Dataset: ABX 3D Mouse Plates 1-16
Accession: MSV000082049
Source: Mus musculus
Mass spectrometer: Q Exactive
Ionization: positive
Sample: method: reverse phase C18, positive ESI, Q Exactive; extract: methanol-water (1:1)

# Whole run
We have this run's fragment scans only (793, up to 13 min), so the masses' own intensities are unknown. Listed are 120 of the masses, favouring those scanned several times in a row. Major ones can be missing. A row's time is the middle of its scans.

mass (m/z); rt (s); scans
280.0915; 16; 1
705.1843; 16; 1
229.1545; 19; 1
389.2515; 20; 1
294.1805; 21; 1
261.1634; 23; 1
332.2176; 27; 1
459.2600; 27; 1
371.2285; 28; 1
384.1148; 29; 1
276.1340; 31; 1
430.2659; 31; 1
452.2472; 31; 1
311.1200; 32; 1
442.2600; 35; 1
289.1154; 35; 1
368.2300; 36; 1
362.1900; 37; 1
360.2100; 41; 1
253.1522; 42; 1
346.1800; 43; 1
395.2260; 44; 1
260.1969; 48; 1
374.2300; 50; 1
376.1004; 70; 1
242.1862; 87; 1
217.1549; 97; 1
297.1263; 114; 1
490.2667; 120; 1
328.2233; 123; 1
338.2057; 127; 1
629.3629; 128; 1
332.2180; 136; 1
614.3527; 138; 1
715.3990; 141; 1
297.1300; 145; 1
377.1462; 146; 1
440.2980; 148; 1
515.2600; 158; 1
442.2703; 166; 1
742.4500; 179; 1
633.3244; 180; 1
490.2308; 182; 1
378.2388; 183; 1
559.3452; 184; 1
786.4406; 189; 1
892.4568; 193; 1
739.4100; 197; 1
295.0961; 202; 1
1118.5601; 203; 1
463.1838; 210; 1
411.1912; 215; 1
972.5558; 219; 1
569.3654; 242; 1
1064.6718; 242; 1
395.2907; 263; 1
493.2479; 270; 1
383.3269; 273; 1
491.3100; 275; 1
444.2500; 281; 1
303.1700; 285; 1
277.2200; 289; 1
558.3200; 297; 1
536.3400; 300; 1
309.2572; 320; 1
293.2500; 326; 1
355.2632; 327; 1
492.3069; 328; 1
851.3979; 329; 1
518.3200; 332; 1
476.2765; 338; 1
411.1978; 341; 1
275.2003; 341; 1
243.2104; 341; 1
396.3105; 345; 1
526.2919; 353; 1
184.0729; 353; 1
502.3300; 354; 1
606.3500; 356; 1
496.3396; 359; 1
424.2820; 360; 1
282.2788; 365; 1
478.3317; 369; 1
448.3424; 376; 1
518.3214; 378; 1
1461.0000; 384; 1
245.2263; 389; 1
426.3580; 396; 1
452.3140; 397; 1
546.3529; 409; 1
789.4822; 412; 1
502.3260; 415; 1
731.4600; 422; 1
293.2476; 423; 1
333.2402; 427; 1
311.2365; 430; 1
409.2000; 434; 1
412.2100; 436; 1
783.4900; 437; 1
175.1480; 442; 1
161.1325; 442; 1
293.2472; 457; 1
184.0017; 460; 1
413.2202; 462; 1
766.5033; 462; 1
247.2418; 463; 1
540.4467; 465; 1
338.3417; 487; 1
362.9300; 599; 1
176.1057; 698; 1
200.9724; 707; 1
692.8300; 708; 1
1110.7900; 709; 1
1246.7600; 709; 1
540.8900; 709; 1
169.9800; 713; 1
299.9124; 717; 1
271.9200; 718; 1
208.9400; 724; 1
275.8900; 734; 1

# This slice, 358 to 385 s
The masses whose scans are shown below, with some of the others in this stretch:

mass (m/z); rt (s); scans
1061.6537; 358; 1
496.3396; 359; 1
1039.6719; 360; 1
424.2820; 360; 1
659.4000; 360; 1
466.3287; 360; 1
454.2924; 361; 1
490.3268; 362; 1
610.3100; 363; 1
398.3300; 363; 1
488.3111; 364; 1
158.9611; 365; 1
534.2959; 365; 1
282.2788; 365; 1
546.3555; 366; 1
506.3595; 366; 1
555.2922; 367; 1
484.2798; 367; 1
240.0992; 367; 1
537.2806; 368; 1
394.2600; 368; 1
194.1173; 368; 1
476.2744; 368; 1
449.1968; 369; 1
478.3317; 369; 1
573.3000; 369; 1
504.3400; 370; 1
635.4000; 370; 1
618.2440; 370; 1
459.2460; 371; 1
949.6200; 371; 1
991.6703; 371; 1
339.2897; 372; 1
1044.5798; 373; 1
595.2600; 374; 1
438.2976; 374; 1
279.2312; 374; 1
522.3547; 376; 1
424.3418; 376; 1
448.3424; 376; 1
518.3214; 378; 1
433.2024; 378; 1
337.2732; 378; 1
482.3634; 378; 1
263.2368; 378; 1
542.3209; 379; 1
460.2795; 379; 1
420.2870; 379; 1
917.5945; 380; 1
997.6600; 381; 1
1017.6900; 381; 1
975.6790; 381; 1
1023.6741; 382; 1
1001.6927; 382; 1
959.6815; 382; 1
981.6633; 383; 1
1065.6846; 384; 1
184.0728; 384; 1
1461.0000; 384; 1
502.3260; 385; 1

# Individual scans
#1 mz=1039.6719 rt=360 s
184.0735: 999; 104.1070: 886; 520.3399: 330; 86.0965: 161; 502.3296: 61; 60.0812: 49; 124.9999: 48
Best ion formula, uncertain: C52H101N2O14P2+. Estimated probability 0.80. Likely class: Glycerophospholipids.
Annotated peaks: 60.0812: C3H10N+; 86.0965: C5H12N+; 104.1070: C5H14NO+; 124.9999: C2H6O4P+; 184.0735: C5H15NO4P+; 502.3296: C26H49NO6P+

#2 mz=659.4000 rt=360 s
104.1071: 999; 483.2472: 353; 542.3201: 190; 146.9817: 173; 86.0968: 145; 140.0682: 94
Fragments with one fitting formula: 104.1071 C5H14NO+, 86.0968 C5H12N+. Often a marker: 104.1071 (choline); isomers are possible.

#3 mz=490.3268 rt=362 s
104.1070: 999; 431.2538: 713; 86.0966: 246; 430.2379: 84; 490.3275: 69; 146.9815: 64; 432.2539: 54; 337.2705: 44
Likely the lipid LPC O-15:0 (C23H50NO6P, [M+Na]+). Estimated probability 0.72.
Annotated peaks: 86.0966: C5H12N+; 104.1070: C5H14NO+; 146.9815: C2H5NaO4P+; 337.2705: C19H38NaO3+; 431.2538: C20H41NaO6P+ (loss of C3H9N); 490.3275: C23H50NNaO6P+ precursor

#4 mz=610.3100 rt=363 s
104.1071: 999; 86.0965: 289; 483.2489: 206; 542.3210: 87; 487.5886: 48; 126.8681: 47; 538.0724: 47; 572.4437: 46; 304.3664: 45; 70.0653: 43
Candidate ion formulas, none certain: C31H45N3NaO8+, score 0.10. Fragments with one fitting formula: 104.1071 C5H14NO+, 86.0965 C5H12N+. Often a marker: 104.1071 (choline), 86.0965 (leucine or isoleucine immonium); isomers are possible.

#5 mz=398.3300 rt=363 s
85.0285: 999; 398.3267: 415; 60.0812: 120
Fragments with one fitting formula: 85.0285 C4H5O2+, 60.0812 C3H10N+. Often a marker: 85.0285 (the acylcarnitine marker); isomers are possible.

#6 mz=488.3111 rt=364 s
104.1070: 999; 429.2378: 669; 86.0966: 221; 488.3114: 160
Ion C23H48NNaO6P+, likely [M+Na]+ of C23H48NO6P; structure open. Estimated probability 0.97. Likely class: Glycerophospholipids.
Annotated peaks: 86.0966: C5H12N+; 104.1070: C5H14NO+; 429.2378: C20H39NaO6P+ (loss of C3H9N); 488.3114: C23H48NNaO6P+ precursor

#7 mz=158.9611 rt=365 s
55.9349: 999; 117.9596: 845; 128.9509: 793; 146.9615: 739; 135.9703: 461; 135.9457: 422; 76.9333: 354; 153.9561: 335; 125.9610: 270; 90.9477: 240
Reads as inorganic or metal-containing ion. Estimated probability 0.80.

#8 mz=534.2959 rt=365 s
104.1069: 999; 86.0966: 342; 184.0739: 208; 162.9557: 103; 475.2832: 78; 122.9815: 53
Likely the lipid LPC 16:0 or its isomer PC O-16:0 (C24H50NO7P, [M+K]+). Estimated probability 0.75.
Annotated peaks: 86.0966: C5H12N+; 104.1069: C5H14NO+; 162.9557: C2H5KO4P+

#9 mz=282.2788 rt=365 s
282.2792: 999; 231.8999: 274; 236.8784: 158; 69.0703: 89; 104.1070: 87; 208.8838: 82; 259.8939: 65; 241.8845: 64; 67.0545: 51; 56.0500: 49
Ion formula C18H36NO+; adduct and structure open.

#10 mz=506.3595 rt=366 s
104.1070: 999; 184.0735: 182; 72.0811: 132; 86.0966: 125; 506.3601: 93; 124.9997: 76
Likely the lipid LPC O-18:2 (C26H52NO6P, [M+H]+). Estimated probability 0.77.
Annotated peaks: 72.0811: C4H10N+; 86.0966: C5H12N+; 104.1070: C5H14NO+; 124.9997: C2H6O4P+; 184.0735: C5H15NO4P+; 506.3601: C26H53NO6P+ precursor

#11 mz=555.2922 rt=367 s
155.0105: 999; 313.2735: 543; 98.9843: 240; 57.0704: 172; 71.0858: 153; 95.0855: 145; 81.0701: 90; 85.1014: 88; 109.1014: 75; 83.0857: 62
Likely the lipid LPI 16:0 (C25H49O12P, [M+H-H2O]+). Estimated probability 0.83.
Annotated peaks: 57.0704: C4H9+; 71.0858: C5H11+; 81.0701: C6H9+; 83.0857: C6H11+; 85.1014: C6H13+; 95.0855: C7H11+; 98.9843: H4O4P+; 109.1014: C8H13+; 155.0105: C3H8O5P+; 313.2735: C19H37O3+

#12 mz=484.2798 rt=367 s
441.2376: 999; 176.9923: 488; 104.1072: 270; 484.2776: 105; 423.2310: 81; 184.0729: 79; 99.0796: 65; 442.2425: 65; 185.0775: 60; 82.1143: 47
Tentatively the lipid LPE O-18:3 (C23H44NO6P, [M+Na]+). Estimated probability 0.64.
Annotated peaks: 99.0796: C6H11O+; 104.1072: C5H14NO+; 176.9923: C3H7NaO5P+; 441.2376: C21H39NaO6P+ (loss of C2H5N); 484.2776: C23H44NNaO6P+ precursor

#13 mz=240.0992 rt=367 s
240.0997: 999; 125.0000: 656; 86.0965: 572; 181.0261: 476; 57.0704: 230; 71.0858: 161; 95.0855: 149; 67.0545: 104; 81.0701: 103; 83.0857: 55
Best ion formula, uncertain: C8H19NO5P+. Estimated probability 0.52.
Annotated peaks: 57.0704: C4H9+; 67.0545: C5H7+; 71.0858: C5H11+; 81.0701: C6H9+; 83.0857: C6H11+; 86.0965: C5H12N+; 95.0855: C7H11+; 125.0000: C2H6O4P+; 181.0261: C5H10O5P+ (loss of C3H9N); 240.0997: C8H19NO5P+ precursor

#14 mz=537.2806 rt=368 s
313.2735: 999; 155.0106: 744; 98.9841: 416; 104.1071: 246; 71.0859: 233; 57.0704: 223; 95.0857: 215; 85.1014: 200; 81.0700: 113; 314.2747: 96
Comes out with scan 11, and together they fit one molecule, C25H49O12P, as [M+H-H2O]+ there and [M+H-2H2O]+ here. That would make the ion C25H46O10P+.
Annotated peaks: 57.0704: C4H9+; 71.0859: C5H11+; 81.0700: C6H9+; 85.1014: C6H13+; 95.0857: C7H11+; 98.9841: H4O4P+; 155.0106: C3H8O5P+; 313.2735: C19H37O3+

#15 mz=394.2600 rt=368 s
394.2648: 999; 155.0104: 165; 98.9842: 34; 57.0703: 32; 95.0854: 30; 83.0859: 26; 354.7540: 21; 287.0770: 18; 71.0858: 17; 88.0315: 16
Fragments with one fitting formula: 95.0854 C7H11+, 83.0859 C6H11+, 71.0858 C5H11+, 57.0703 C4H9+.

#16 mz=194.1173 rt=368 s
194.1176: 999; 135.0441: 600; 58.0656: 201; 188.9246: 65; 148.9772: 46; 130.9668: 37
Tentatively (4-carboxyphenyl)methyl-trimethylazanium, C[N+](C)(C)Cc1ccc(C(=O)O)cc1 (C11H16NO2, [M]+). Estimated probability 0.57.
Annotated peaks: 58.0656: C3H8N+; 135.0441: C8H7O2+ (loss of C3H9N); 194.1176: C11H16NO2+ precursor
Chance of each structure for C11H16NO2 [M]+: (4-carboxyphenyl)methyl-trimethylazanium, C[N+](C)(C)Cc1ccc(C(=O)O)cc1 0.57; (3-carboxyphenyl)methyl-trimethylazanium, C[N+](C)(C)Cc1cccc(C(=O)O)c1 0.06; other 0.37

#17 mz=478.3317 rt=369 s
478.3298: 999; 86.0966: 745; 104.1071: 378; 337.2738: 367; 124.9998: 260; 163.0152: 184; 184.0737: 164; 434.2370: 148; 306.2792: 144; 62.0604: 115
Tentatively the lipid LPC O-16:2 (C24H48NO6P, [M+H]+). Estimated probability 0.64.
Annotated peaks: 62.0604: C2H8NO+; 86.0966: C5H12N+; 104.1071: C5H14NO+; 124.9998: C2H6O4P+; 163.0152: C5H8O4P+; 184.0737: C5H15NO4P+; 306.2792: C20H36NO+; 337.2738: C21H37O3+; 478.3298: C24H49NO6P+ precursor

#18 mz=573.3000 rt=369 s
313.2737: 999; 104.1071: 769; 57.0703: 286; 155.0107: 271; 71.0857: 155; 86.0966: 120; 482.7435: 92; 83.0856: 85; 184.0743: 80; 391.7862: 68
Fragments with one fitting formula: 104.1071 C5H14NO+, 86.0966 C5H12N+, 83.0856 C6H11+, 71.0857 C5H11+, 57.0703 C4H9+. Often a marker: 104.1071 (choline); isomers are possible.

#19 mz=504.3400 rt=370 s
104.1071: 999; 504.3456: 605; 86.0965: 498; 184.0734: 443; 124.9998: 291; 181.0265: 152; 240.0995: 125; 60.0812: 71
Fragments with one fitting formula: 104.1071 C5H14NO+, 86.0965 C5H12N+, 60.0812 C3H10N+. Often a marker: 104.1071 (choline); isomers are possible.

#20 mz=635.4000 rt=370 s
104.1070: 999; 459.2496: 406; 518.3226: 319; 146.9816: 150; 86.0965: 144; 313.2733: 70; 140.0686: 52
Fragments with one fitting formula: 104.1070 C5H14NO+, 86.0965 C5H12N+. Often a marker: 104.1070 (choline); isomers are possible.

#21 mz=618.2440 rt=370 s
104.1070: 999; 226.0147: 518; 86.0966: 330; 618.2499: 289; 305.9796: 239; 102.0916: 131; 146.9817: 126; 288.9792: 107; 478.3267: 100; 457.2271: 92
Fragments with one fitting formula: 104.1070 C5H14NO+, 102.0916 C5H12NO+, 86.0966 C5H12N+. Often a marker: 104.1070 (choline), 86.0966 (leucine or isoleucine immonium); isomers are possible.

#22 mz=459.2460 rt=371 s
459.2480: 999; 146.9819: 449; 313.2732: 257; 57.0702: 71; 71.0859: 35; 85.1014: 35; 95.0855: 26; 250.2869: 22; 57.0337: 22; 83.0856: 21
Best ion formula, uncertain: C21H41NaO7P+. Estimated probability 0.59. Likely class: Glycerophospholipids.
Annotated peaks: 57.0337: C3H5O+; 57.0702: C4H9+; 71.0859: C5H11+; 83.0856: C6H11+; 85.1014: C6H13+; 95.0855: C7H11+; 146.9819: C2H5NaO4P+; 313.2732: C19H37O3+; 459.2480: C21H41NaO7P+ precursor
Chance of each structure for C21H41O7P [M+Na]+: CCCCCCCCCCCCCCCC(=O)OCC(O)COP1(=O)OCCO1 (in silico) 0.12; other 0.88

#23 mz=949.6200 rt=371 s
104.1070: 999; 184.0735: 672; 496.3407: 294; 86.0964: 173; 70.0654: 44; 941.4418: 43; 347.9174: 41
Fragments with one fitting formula: 104.1070 C5H14NO+, 86.0964 C5H12N+. Often a marker: 104.1070 (choline); isomers are possible.

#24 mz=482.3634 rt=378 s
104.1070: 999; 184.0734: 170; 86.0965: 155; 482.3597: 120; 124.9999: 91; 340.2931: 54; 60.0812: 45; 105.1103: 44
Candidate ion formulas, none certain: C31H48NO3+, score 0.72. Top candidate: [M+H]+ of C31H47NO3. If C31H48NO3+: assigned product ions: 104.1070 C5H14NO+, 86.0965 C5H12N+, 60.0812 C3H10N+.

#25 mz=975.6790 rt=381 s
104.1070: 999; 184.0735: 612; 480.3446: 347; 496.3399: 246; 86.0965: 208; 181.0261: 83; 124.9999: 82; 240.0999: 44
Fragments with one fitting formula: 104.1070 C5H14NO+, 86.0965 C5H12N+. Often a marker: 104.1070 (choline); isomers are possible.

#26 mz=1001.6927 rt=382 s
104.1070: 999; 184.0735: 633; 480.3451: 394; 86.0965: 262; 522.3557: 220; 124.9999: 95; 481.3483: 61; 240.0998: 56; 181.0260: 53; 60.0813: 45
Fragments with one fitting formula: 104.1070 C5H14NO+, 86.0965 C5H12N+. Often a marker: 104.1070 (choline); isomers are possible.

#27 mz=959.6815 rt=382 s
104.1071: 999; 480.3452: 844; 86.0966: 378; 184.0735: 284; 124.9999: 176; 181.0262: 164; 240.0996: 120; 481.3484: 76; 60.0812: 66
Best ion formula, uncertain: C48H101N2O12P2+. Estimated probability 0.69.
Annotated peaks: 60.0812: C3H10N+; 86.0966: C5H12N+; 104.1071: C5H14NO+; 124.9999: C2H6O4P+; 181.0262: C5H10O5P+; 184.0735: C5H15NO4P+; 240.0996: C8H19NO5P+; 480.3452: C24H51NO6P+

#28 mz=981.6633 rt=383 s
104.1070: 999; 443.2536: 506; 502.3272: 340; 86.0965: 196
Tentatively the lipid LPC O-16:1 (C24H50NO6P, [2M+Na]+). Another ion of the same compound would help confirm this. Estimated probability 0.62.
Annotated peaks: 86.0965: C5H12N+; 104.1070: C5H14NO+; 502.3272: C24H50NNaO6P+

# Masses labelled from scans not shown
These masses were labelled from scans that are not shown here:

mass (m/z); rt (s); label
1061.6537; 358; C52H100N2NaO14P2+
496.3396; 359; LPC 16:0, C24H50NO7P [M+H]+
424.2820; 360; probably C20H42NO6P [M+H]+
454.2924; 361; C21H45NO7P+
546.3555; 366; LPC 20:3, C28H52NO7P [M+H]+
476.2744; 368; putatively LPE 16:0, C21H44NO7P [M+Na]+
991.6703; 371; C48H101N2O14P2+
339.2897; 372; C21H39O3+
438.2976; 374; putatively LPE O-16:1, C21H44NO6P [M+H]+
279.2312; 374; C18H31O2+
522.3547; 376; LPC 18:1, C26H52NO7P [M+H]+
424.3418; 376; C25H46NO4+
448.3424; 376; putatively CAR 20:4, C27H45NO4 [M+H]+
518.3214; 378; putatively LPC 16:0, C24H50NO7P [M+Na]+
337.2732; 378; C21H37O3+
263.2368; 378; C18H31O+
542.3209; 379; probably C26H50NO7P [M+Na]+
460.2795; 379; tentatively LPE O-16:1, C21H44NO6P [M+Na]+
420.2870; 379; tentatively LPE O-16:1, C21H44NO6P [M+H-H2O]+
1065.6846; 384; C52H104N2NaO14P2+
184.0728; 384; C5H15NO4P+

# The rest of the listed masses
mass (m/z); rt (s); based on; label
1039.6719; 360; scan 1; tentatively C52H101N2O14P2+
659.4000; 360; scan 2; unknown
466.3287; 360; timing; probably [M+H]+ of the molecule that gives 488.3111 (C23H48NO6P)
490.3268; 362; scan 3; likely LPC O-15:0, C23H50NO6P [M+Na]+
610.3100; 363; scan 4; unknown
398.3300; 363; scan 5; unknown
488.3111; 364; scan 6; probably C23H48NO6P [M+Na]+
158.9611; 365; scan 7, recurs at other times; probably an inorganic or metal-containing ion (perhaps background, or a peak's tail)
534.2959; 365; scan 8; likely LPC 16:0 or its isomer PC O-16:0, C24H50NO7P [M+K]+, often an added standard
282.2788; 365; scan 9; probably C18H36NO+
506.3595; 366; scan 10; likely LPC O-18:2, C26H52NO6P [M+H]+
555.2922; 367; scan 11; likely LPI 16:0, C25H49O12P [M+H-H2O]+
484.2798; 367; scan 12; tentatively LPE O-18:3, C23H44NO6P [M+Na]+
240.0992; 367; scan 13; tentatively C8H19NO5P+
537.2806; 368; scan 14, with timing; probably [M+H-2H2O]+ of the molecule that gives 555.2922 (likely LPI 16:0)
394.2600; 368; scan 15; unknown
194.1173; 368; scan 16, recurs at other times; tentatively (4-carboxyphenyl)methyl-trimethylazanium, C11H16NO2 [M]+, usually a lab contaminant (perhaps background, or a peak's tail)
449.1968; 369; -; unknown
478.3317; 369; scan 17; tentatively LPC O-16:2, C24H48NO6P [M+H]+
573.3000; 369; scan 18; unknown
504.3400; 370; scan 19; unknown
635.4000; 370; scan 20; unknown
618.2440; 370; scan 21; unknown
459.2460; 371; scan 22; tentatively C21H41NaO7P+
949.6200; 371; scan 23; unknown
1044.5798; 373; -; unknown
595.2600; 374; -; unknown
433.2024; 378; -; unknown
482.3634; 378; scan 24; unknown
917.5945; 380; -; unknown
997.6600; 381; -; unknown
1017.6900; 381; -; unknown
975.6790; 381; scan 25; unknown
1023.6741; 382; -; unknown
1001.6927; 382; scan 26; unknown
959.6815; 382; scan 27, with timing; probably [2M+H]+ of the molecule that gives 981.6633 (tentatively LPC O-16:1)
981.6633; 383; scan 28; tentatively LPC O-16:1, C24H50NO6P [2M+Na]+
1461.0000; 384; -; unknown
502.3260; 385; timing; probably [M+Na]+ of the molecule that gives 981.6633 (tentatively LPC O-16:1)

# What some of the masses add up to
- At 364 s, 2 masses probably come from one molecule, C23H48NO6P: 488.3111 [M+Na]+ and 466.3287 [M+H]+.
- At 367 s, 2 masses probably come from one molecule, likely LPI 16:0 (C25H49O12P): 555.2922 [M+H-H2O]+ and 537.2806 [M+H-2H2O]+.
- At 383 s, 3 masses probably come from one molecule, tentatively LPC O-16:1 (C24H50NO6P): 981.6633 [2M+Na]+, 502.3260 [M+Na]+ and 959.6815 [2M+H]+.